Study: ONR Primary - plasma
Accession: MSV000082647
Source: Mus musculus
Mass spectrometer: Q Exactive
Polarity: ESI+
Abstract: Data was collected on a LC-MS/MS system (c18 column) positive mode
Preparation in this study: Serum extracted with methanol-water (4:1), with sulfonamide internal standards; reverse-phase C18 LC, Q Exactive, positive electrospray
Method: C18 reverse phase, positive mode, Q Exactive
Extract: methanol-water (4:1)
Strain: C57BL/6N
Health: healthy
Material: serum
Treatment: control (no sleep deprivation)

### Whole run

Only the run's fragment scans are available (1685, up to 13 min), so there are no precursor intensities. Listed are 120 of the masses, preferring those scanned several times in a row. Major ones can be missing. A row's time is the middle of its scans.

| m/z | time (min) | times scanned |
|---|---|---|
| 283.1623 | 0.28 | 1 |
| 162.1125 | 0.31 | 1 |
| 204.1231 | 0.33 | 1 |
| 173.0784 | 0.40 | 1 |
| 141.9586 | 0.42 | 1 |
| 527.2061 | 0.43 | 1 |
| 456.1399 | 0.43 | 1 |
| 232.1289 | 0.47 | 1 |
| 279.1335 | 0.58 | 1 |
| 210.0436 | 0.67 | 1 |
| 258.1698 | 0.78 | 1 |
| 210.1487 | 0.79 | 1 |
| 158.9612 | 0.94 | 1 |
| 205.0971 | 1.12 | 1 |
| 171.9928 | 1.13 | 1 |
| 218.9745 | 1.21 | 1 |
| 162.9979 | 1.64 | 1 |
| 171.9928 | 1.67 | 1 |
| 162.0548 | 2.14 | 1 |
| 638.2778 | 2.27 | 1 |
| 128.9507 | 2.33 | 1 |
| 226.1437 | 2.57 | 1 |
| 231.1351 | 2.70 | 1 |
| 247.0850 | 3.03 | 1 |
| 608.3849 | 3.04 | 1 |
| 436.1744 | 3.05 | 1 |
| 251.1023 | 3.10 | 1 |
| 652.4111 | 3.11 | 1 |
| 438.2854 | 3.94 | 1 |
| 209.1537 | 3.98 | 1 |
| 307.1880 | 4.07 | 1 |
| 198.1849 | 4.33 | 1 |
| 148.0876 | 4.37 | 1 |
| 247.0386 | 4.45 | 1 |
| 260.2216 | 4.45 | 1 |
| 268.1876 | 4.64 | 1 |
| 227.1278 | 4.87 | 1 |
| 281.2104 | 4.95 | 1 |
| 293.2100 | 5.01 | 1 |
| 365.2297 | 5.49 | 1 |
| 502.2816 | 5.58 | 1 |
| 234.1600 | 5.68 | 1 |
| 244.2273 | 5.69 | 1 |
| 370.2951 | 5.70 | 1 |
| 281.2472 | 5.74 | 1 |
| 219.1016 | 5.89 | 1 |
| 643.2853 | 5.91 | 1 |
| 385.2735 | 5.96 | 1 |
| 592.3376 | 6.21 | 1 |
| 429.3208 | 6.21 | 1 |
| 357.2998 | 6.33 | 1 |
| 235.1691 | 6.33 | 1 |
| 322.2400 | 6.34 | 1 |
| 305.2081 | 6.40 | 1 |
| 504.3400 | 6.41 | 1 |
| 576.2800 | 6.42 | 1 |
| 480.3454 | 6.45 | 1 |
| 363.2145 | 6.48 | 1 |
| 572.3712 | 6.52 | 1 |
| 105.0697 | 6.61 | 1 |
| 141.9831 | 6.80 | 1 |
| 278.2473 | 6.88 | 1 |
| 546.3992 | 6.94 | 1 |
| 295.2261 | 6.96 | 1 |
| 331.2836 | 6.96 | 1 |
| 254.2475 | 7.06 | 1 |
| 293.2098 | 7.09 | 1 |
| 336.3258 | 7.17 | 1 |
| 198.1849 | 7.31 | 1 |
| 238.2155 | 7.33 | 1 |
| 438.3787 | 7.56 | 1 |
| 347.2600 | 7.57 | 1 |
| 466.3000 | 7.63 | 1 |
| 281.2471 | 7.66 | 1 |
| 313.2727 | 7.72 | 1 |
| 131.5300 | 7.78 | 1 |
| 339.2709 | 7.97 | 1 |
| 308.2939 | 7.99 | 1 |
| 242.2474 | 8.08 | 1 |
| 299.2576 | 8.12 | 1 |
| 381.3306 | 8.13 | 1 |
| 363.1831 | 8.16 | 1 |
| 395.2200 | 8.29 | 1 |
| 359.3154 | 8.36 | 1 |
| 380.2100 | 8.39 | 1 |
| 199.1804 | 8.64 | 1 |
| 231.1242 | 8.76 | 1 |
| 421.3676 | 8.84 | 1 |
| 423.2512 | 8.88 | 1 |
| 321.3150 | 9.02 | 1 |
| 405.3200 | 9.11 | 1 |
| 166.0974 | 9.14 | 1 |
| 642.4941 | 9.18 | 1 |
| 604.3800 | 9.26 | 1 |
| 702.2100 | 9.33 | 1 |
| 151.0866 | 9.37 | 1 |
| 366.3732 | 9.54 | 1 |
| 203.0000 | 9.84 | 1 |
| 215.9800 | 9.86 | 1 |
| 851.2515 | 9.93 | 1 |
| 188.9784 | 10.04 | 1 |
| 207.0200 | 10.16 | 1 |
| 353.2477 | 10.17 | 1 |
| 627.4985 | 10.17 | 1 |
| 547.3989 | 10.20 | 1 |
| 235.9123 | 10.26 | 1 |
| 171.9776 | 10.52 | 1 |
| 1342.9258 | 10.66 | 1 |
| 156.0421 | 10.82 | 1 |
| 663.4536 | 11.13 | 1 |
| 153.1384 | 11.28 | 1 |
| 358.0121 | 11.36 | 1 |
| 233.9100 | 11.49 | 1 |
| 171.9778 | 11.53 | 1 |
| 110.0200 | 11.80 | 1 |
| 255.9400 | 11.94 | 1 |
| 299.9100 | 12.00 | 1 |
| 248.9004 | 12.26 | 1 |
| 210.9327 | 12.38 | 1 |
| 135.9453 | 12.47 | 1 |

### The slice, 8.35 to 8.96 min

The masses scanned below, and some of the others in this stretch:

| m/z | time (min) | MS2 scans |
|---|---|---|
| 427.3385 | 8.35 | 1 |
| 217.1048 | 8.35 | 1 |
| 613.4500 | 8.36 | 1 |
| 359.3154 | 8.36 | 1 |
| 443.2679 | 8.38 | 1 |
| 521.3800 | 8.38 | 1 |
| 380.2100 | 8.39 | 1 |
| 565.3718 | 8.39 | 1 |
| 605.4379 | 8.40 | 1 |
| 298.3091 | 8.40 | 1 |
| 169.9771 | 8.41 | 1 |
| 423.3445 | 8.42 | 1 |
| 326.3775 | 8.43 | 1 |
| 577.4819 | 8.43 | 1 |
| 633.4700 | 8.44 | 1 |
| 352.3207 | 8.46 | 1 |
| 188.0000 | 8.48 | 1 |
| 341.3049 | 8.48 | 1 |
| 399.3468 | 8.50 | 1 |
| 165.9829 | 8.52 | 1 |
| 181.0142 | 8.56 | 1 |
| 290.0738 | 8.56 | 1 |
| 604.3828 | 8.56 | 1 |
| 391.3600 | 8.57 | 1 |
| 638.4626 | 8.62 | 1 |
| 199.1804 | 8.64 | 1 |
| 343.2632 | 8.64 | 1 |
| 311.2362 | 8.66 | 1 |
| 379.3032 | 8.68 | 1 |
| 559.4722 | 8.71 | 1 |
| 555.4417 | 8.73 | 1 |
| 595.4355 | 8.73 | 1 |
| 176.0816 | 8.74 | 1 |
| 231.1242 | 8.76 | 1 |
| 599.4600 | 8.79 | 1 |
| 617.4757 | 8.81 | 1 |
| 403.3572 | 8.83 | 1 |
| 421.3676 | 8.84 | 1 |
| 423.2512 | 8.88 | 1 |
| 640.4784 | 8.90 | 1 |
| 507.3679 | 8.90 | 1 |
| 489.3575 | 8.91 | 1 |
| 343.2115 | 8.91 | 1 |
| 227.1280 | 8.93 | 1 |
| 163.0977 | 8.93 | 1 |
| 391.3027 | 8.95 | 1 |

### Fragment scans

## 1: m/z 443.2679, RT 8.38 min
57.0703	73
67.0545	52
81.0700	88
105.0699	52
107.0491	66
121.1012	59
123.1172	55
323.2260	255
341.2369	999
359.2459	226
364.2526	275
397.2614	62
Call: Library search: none. Candidate ion formulas, none certain: C21H39N4O4S+ 0.51. If right, neutral C21H38N4O4S, [M+H]+. Assuming C21H39N4O4S+: assigned ions: 397.2614 C20H37N4O2S+, 359.2459 C17H35N4O2S+, 341.2369 C17H33N4OS+, 123.1172 C9H15+, 121.1012 C9H13+, 107.0491 C7H7O+, 105.0699 C8H9+, 81.0700 C6H9+, 67.0545 C5H7+, 57.0703 C4H9+.

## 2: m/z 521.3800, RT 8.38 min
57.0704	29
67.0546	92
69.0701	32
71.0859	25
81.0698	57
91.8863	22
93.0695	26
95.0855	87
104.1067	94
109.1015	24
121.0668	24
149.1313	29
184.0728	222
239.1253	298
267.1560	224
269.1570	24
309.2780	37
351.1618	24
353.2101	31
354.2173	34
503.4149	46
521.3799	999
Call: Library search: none. No formula scored well. By mass alone: 109.1015 C8H13+, 104.1067 C5H14NO+, 95.0855 C7H11+, 93.0695 C7H9+, 81.0698 C6H9+, 71.0859 C5H11+, 69.0701 C5H9+, 67.0546 C5H7+, 57.0704 C4H9+.

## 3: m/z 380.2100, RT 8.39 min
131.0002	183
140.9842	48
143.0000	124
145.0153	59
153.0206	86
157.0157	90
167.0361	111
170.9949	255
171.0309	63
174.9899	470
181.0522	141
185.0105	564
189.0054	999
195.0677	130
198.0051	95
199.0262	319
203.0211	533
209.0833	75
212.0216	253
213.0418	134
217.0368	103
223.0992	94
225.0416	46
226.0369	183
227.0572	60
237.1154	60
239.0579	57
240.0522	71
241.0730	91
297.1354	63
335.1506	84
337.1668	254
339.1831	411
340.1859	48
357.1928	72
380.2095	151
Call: Reads as metal adduct ion.

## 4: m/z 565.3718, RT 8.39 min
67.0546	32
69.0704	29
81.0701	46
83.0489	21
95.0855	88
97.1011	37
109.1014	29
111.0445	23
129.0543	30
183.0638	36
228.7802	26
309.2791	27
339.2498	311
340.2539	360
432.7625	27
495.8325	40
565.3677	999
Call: Ion C30H54NaO8+, likely [M+Na]+ of C30H54O8; structure open. Another ion of the same compound would help confirm this.
Peak formulas, by exact mass: 67.0546 C5H7+; 69.0704 C5H9+; 81.0701 C6H9+; 83.0489 C5H7O+; 95.0855 C7H11+; 97.1011 C7H13+; 109.1014 C8H13+; 111.0445 C6H7O2+; 129.0543 C6H9O3+; 309.2791 C20H37O2+; 339.2498 C18H36NaO4+; 565.3677 C30H54NaO8+ (precursor)

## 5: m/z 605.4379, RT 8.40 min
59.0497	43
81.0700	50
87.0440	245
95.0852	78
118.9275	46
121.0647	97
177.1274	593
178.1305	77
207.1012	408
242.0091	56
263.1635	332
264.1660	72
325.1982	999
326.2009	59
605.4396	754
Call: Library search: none. Candidate ion formulas, none certain: C31H61N2O9+ 0.09. By mass alone: 121.0647 C8H9O+, 95.0852 C7H11+, 87.0440 C4H7O2+, 81.0700 C6H9+.

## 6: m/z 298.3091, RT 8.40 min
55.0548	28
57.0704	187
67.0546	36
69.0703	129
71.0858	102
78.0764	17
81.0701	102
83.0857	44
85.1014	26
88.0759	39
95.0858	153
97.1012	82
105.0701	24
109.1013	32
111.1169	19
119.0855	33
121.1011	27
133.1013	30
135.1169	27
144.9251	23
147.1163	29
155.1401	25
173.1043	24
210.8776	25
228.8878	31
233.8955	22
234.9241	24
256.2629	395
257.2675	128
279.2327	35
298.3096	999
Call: Ion C19H40NO+, likely [M+H]+ of C19H39NO; structure open.
Peak formulas, by exact mass: 55.0548 C4H7+; 57.0704 C4H9+; 67.0546 C5H7+; 69.0703 C5H9+; 71.0858 C5H11+; 81.0701 C6H9+; 83.0857 C6H11+; 85.1014 C6H13+; 88.0759 C4H10NO+; 95.0858 C7H11+; 97.1012 C7H13+; 109.1013 C8H13+; 111.1169 C8H15+; 121.1011 C9H13+; 135.1169 C10H15+; 256.2629 C16H34NO+ loss of C3H6; 298.3096 C19H40NO+ (precursor)

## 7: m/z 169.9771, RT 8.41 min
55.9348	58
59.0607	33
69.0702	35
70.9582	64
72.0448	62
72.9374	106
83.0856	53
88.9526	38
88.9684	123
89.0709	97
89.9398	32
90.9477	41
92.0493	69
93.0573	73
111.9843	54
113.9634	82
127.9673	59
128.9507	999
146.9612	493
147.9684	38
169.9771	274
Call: Reads as inorganic or metal-containing ion.

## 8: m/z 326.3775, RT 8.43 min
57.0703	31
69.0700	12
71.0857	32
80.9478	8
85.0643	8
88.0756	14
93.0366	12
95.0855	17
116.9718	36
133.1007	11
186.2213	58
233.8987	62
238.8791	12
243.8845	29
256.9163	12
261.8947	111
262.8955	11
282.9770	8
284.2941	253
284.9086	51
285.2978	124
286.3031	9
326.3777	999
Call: Tentative composition C22H48N+. A better scan would help confirm this.

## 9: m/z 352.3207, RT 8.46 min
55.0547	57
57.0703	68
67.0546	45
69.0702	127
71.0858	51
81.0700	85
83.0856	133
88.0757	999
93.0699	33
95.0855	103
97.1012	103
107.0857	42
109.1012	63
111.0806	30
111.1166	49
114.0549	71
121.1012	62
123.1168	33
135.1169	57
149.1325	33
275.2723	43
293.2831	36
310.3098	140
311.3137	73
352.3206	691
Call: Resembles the [M+H]+ spectrum of FA 18:1 amide of homoserine lactone (m/z 366.3003); the precursor differs by +H2 -O. Likely C22H41NO2, observed as [M+H]+. The formula is firmer than the structure.
Peak formulas, by exact mass: 55.0547 C4H7+; 57.0703 C4H9+; 67.0546 C5H7+; 69.0702 C5H9+; 71.0858 C5H11+; 81.0700 C6H9+; 83.0856 C6H11+; 88.0757 C4H10NO+; 93.0699 C7H9+; 95.0855 C7H11+; 97.1012 C7H13+; 107.0857 C8H11+; 109.1012 C8H13+; 111.0806 C7H11O+; 111.1166 C8H15+; 121.1012 C9H13+; 123.1168 C9H15+; 135.1169 C10H15+; 149.1325 C11H17+; 352.3206 C22H42NO2+ (precursor)

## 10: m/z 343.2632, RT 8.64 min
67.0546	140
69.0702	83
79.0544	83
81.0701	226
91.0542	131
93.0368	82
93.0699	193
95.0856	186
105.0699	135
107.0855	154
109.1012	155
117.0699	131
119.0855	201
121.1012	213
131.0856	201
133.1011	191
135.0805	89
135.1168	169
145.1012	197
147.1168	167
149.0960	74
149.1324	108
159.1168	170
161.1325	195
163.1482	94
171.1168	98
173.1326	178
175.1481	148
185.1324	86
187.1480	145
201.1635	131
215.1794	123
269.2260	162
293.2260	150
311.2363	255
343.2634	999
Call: Ion formula C23H35O2+; adduct and structure open.
Peak formulas, by exact mass: 67.0546 C5H7+; 69.0702 C5H9+; 79.0544 C6H7+; 81.0701 C6H9+; 91.0542 C7H7+; 93.0699 C7H9+; 95.0856 C7H11+; 105.0699 C8H9+; 107.0855 C8H11+; 109.1012 C8H13+; 117.0699 C9H9+; 119.0855 C9H11+; 121.1012 C9H13+; 131.0856 C10H11+; 133.1011 C10H13+; 135.0805 C9H11O+; 135.1168 C10H15+; 145.1012 C11H13+; 147.1168 C11H15+; 149.0960 C10H13O+; 149.1324 C11H17+; 159.1168 C12H15+; 161.1325 C12H17+; 163.1482 C12H19+; 171.1168 C13H15+; 173.1326 C13H17+; 175.1481 C13H19+; 185.1324 C14H17+; 187.1480 C14H19+; 201.1635 C15H21+; 215.1794 C16H23+; 269.2260 C20H29+ loss of C3H6O2; 293.2260 C22H29+; 311.2363 C22H31O+ loss of CH4O; 343.2634 C23H35O2+ (precursor)

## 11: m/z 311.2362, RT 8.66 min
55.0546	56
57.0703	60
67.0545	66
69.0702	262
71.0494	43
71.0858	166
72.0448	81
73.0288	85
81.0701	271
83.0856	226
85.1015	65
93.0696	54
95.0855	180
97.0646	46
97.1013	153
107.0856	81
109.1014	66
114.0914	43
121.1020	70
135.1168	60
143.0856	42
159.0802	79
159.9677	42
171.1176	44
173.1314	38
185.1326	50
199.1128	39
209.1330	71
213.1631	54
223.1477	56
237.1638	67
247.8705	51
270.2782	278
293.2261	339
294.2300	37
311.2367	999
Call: Ion formula C22H31O+; adduct and structure open.
Peak formulas, by exact mass: 55.0546 C4H7+; 57.0703 C4H9+; 67.0545 C5H7+; 69.0702 C5H9+; 71.0494 C4H7O+; 71.0858 C5H11+; 81.0701 C6H9+; 83.0856 C6H11+; 85.1015 C6H13+; 93.0696 C7H9+; 95.0855 C7H11+; 97.0646 C6H9O+; 97.1013 C7H13+; 107.0856 C8H11+; 109.1014 C8H13+; 121.1020 C9H13+; 135.1168 C10H15+; 143.0856 C11H11+; 159.0802 C11H11O+; 171.1176 C13H15+; 185.1326 C14H17+; 209.1330 C16H17+; 213.1631 C16H21+ loss of C6H10O; 223.1477 C17H19+ loss of C5H12O; 237.1638 C18H21+ loss of C4H10O; 293.2261 C22H29+ loss of H2O; 311.2367 C22H31O+ (precursor)

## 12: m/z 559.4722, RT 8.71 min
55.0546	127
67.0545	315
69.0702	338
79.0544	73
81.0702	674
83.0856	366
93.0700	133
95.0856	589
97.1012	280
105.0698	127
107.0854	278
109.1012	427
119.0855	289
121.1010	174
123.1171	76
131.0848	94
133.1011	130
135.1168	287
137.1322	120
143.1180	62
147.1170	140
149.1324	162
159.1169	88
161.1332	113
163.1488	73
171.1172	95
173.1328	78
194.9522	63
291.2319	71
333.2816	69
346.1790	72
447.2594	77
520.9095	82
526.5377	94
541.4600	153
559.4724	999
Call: Tentative composition C36H63O4+.
Peak formulas, by exact mass: 55.0546 C4H7+; 67.0545 C5H7+; 69.0702 C5H9+; 79.0544 C6H7+; 81.0702 C6H9+; 83.0856 C6H11+; 93.0700 C7H9+; 95.0856 C7H11+; 97.1012 C7H13+; 105.0698 C8H9+; 107.0854 C8H11+; 109.1012 C8H13+; 119.0855 C9H11+; 121.1010 C9H13+; 123.1171 C9H15+; 131.0848 C10H11+; 133.1011 C10H13+; 135.1168 C10H15+; 137.1322 C10H17+; 147.1170 C11H15+; 149.1324 C11H17+; 159.1169 C12H15+; 161.1332 C12H17+; 163.1488 C12H19+; 171.1172 C13H15+; 173.1328 C13H17+; 291.2319 C19H31O2+; 541.4600 C36H61O3+ loss of H2O; 559.4724 C36H63O4+ (precursor)

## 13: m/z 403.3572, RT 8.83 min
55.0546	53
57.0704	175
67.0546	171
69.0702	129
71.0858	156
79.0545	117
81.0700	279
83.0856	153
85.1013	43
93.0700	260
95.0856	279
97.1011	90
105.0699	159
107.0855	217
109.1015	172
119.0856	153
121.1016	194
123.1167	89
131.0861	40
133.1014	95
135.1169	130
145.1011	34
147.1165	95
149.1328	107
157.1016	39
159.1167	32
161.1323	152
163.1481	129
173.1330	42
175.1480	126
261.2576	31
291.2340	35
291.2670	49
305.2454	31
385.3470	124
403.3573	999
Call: Ion formula C27H47O2+; adduct and structure open.
Peak formulas, by exact mass: 55.0546 C4H7+; 57.0704 C4H9+; 67.0546 C5H7+; 69.0702 C5H9+; 71.0858 C5H11+; 79.0545 C6H7+; 81.0700 C6H9+; 83.0856 C6H11+; 85.1013 C6H13+; 93.0700 C7H9+; 95.0856 C7H11+; 97.1011 C7H13+; 105.0699 C8H9+; 107.0855 C8H11+; 109.1015 C8H13+; 119.0856 C9H11+; 121.1016 C9H13+; 123.1167 C9H15+; 131.0861 C10H11+; 133.1014 C10H13+; 135.1169 C10H15+; 145.1011 C11H13+; 147.1165 C11H15+; 149.1328 C11H17+; 157.1016 C12H13+; 159.1167 C12H15+; 161.1323 C12H17+; 163.1481 C12H19+; 173.1330 C13H17+; 175.1480 C13H19+; 261.2576 C19H33+; 291.2670 C20H35O+; 385.3470 C27H45O+ loss of H2O; 403.3573 C27H47O2+ (precursor)

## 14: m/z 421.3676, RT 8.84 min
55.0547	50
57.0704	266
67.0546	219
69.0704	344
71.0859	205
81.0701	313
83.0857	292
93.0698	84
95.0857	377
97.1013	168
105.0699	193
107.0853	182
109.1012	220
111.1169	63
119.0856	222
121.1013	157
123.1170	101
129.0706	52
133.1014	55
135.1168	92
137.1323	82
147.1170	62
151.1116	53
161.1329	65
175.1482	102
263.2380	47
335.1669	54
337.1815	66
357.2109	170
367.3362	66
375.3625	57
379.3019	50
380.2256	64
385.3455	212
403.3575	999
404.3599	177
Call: Ion formula C27H49O3+; adduct and structure open.
Peak formulas, by exact mass: 55.0547 C4H7+; 57.0704 C4H9+; 67.0546 C5H7+; 69.0704 C5H9+; 71.0859 C5H11+; 81.0701 C6H9+; 83.0857 C6H11+; 93.0698 C7H9+; 95.0857 C7H11+; 97.1013 C7H13+; 105.0699 C8H9+; 107.0853 C8H11+; 109.1012 C8H13+; 111.1169 C8H15+; 119.0856 C9H11+; 121.1013 C9H13+; 123.1170 C9H15+; 129.0706 C10H9+; 133.1014 C10H13+; 135.1168 C10H15+; 137.1323 C10H17+; 147.1170 C11H15+; 151.1116 C10H15O+; 161.1329 C12H17+; 175.1482 C13H19+; 263.2380 C18H31O+; 367.3362 C27H43+ loss of 3 H2O; 375.3625 C26H47O+ loss of CH2O2; 385.3455 C27H45O+ loss of 2 H2O; 403.3575 C27H47O2+ loss of H2O

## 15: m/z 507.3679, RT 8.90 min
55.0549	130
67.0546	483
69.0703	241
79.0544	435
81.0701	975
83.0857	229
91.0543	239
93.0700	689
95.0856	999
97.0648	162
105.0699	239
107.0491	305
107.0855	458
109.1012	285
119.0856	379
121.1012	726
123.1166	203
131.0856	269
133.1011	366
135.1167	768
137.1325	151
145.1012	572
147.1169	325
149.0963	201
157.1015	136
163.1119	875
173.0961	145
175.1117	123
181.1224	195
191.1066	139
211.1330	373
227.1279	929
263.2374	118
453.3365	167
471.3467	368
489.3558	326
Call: Ion formula C30H51O6+; adduct and structure open.
Peak formulas, by exact mass: 55.0549 C4H7+; 67.0546 C5H7+; 69.0703 C5H9+; 79.0544 C6H7+; 81.0701 C6H9+; 83.0857 C6H11+; 91.0543 C7H7+; 93.0700 C7H9+; 95.0856 C7H11+; 97.0648 C6H9O+; 105.0699 C8H9+; 107.0491 C7H7O+; 107.0855 C8H11+; 109.1012 C8H13+; 119.0856 C9H11+; 121.1012 C9H13+; 123.1166 C9H15+; 131.0856 C10H11+; 133.1011 C10H13+; 135.1167 C10H15+; 137.1325 C10H17+; 145.1012 C11H13+; 147.1169 C11H15+; 149.0963 C10H13O+; 157.1015 C12H13+; 163.1119 C11H15O+; 173.0961 C12H13O+; 175.1117 C12H15O+; 181.1224 C11H17O2+; 191.1066 C12H15O2+; 211.1330 C12H19O3+; 227.1279 C12H19O4+; 263.2374 C18H31O+; 453.3365 C30H45O3+ loss of 3 H2O; 471.3467 C30H47O4+ loss of 2 H2O; 489.3558 C30H49O5+ loss of H2O

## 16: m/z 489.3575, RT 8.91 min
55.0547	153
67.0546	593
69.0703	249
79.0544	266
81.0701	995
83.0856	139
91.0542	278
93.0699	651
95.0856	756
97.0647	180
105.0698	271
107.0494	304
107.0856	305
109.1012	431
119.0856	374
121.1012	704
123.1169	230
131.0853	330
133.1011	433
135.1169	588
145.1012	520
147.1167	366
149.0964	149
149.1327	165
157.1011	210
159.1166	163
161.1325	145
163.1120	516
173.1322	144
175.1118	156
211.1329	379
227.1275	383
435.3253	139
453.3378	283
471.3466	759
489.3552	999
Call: Ion formula C30H49O5+; adduct and structure open.
Peak formulas, by exact mass: 55.0547 C4H7+; 67.0546 C5H7+; 69.0703 C5H9+; 79.0544 C6H7+; 81.0701 C6H9+; 83.0856 C6H11+; 91.0542 C7H7+; 93.0699 C7H9+; 95.0856 C7H11+; 97.0647 C6H9O+; 105.0698 C8H9+; 107.0494 C7H7O+; 107.0856 C8H11+; 109.1012 C8H13+; 119.0856 C9H11+; 121.1012 C9H13+; 123.1169 C9H15+; 131.0853 C10H11+; 133.1011 C10H13+; 135.1169 C10H15+; 145.1012 C11H13+; 147.1167 C11H15+; 149.0964 C10H13O+; 149.1327 C11H17+; 157.1011 C12H13+; 159.1166 C12H15+; 161.1325 C12H17+; 163.1120 C11H15O+; 173.1322 C13H17+; 175.1118 C12H15O+; 211.1329 C12H19O3+; 227.1275 C12H19O4+; 435.3253 C30H43O2+ loss of 3 H2O; 453.3378 C30H45O3+ loss of 2 H2O; 471.3466 C30H47O4+ loss of H2O; 489.3552 C30H49O5+ (precursor)

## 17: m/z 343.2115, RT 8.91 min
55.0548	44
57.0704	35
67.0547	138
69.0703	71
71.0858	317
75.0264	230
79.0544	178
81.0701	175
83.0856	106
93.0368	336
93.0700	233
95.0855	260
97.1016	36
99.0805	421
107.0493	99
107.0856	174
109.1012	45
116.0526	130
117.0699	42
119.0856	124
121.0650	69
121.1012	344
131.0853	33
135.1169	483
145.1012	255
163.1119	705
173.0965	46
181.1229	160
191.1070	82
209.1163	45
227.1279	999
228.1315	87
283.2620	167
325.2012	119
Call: Tentative composition C18H31O6+.
Peak formulas, by exact mass: 55.0548 C4H7+; 67.0547 C5H7+; 69.0703 C5H9+; 71.0858 C5H11+; 79.0544 C6H7+; 81.0701 C6H9+; 83.0856 C6H11+; 93.0700 C7H9+; 95.0855 C7H11+; 99.0805 C6H11O+; 107.0493 C7H7O+; 107.0856 C8H11+; 109.1012 C8H13+; 117.0699 C9H9+; 119.0856 C9H11+; 121.0650 C8H9O+; 121.1012 C9H13+; 135.1169 C10H15+; 145.1012 C11H13+; 163.1119 C11H15O+; 173.0965 C12H13O+; 181.1229 C11H17O2+; 209.1163 C12H17O3+; 227.1279 C12H19O4+; 325.2012 C18H29O5+ loss of H2O

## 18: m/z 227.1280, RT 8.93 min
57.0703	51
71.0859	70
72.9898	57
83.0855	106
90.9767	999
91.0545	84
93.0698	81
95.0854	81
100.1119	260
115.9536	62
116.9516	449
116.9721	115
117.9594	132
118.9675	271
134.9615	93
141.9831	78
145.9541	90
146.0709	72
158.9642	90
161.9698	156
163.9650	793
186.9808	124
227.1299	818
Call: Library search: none. No formula scored well. By mass alone: 146.0709 C8H8N3+, 95.0854 C7H11+, 93.0698 C7H9+, 91.0545 C7H7+, 83.0855 C6H11+, 71.0859 C5H11+, 57.0703 C4H9+.

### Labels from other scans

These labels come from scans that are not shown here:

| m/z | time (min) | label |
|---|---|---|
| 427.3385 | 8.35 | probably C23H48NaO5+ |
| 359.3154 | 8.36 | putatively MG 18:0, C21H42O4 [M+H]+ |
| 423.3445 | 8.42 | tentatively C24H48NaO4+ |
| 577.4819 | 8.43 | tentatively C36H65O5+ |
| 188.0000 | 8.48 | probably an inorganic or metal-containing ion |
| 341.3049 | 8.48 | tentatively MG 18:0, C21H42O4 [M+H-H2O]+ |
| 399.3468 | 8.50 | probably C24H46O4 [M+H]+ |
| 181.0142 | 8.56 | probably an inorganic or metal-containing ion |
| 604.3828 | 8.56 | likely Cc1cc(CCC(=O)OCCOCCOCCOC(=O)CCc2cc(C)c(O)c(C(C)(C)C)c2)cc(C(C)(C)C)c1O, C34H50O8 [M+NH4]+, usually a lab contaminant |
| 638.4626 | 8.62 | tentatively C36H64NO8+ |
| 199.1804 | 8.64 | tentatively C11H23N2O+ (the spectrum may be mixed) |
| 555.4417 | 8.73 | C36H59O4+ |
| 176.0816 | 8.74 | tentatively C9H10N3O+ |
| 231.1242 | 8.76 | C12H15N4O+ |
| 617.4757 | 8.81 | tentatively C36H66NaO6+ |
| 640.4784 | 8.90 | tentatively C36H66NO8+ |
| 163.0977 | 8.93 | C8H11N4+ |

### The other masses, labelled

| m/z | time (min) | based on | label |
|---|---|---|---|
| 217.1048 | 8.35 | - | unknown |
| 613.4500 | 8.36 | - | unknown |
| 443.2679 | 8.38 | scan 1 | unknown |
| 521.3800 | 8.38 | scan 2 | unknown |
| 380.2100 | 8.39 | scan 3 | probably a metal adduct ion |
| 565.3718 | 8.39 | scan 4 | probably C30H54O8 [M+Na]+ |
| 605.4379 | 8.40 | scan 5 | unknown |
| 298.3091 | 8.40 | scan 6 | probably C19H39NO [M+H]+ |
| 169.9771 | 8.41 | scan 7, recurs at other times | probably an inorganic or metal-containing ion (perhaps background, or a peak's tail) |
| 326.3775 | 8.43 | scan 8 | tentatively C22H48N+ |
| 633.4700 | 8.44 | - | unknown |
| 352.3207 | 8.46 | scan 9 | probably C22H41NO2 [M+H]+ |
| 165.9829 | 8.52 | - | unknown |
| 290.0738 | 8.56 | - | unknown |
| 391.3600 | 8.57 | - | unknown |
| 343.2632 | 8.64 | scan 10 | C23H35O2+ |
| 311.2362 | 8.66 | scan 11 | C22H31O+ |
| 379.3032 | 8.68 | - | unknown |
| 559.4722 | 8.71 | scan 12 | tentatively C36H63O4+ |
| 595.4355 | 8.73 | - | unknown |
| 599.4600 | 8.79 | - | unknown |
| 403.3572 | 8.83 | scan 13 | C27H47O2+ |
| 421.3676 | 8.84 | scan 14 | C27H49O3+ |
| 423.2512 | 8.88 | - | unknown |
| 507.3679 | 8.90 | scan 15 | C30H51O6+ |
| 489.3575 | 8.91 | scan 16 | C30H49O5+ |
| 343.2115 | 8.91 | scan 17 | tentatively C18H31O6+ |
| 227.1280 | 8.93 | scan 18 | unknown |
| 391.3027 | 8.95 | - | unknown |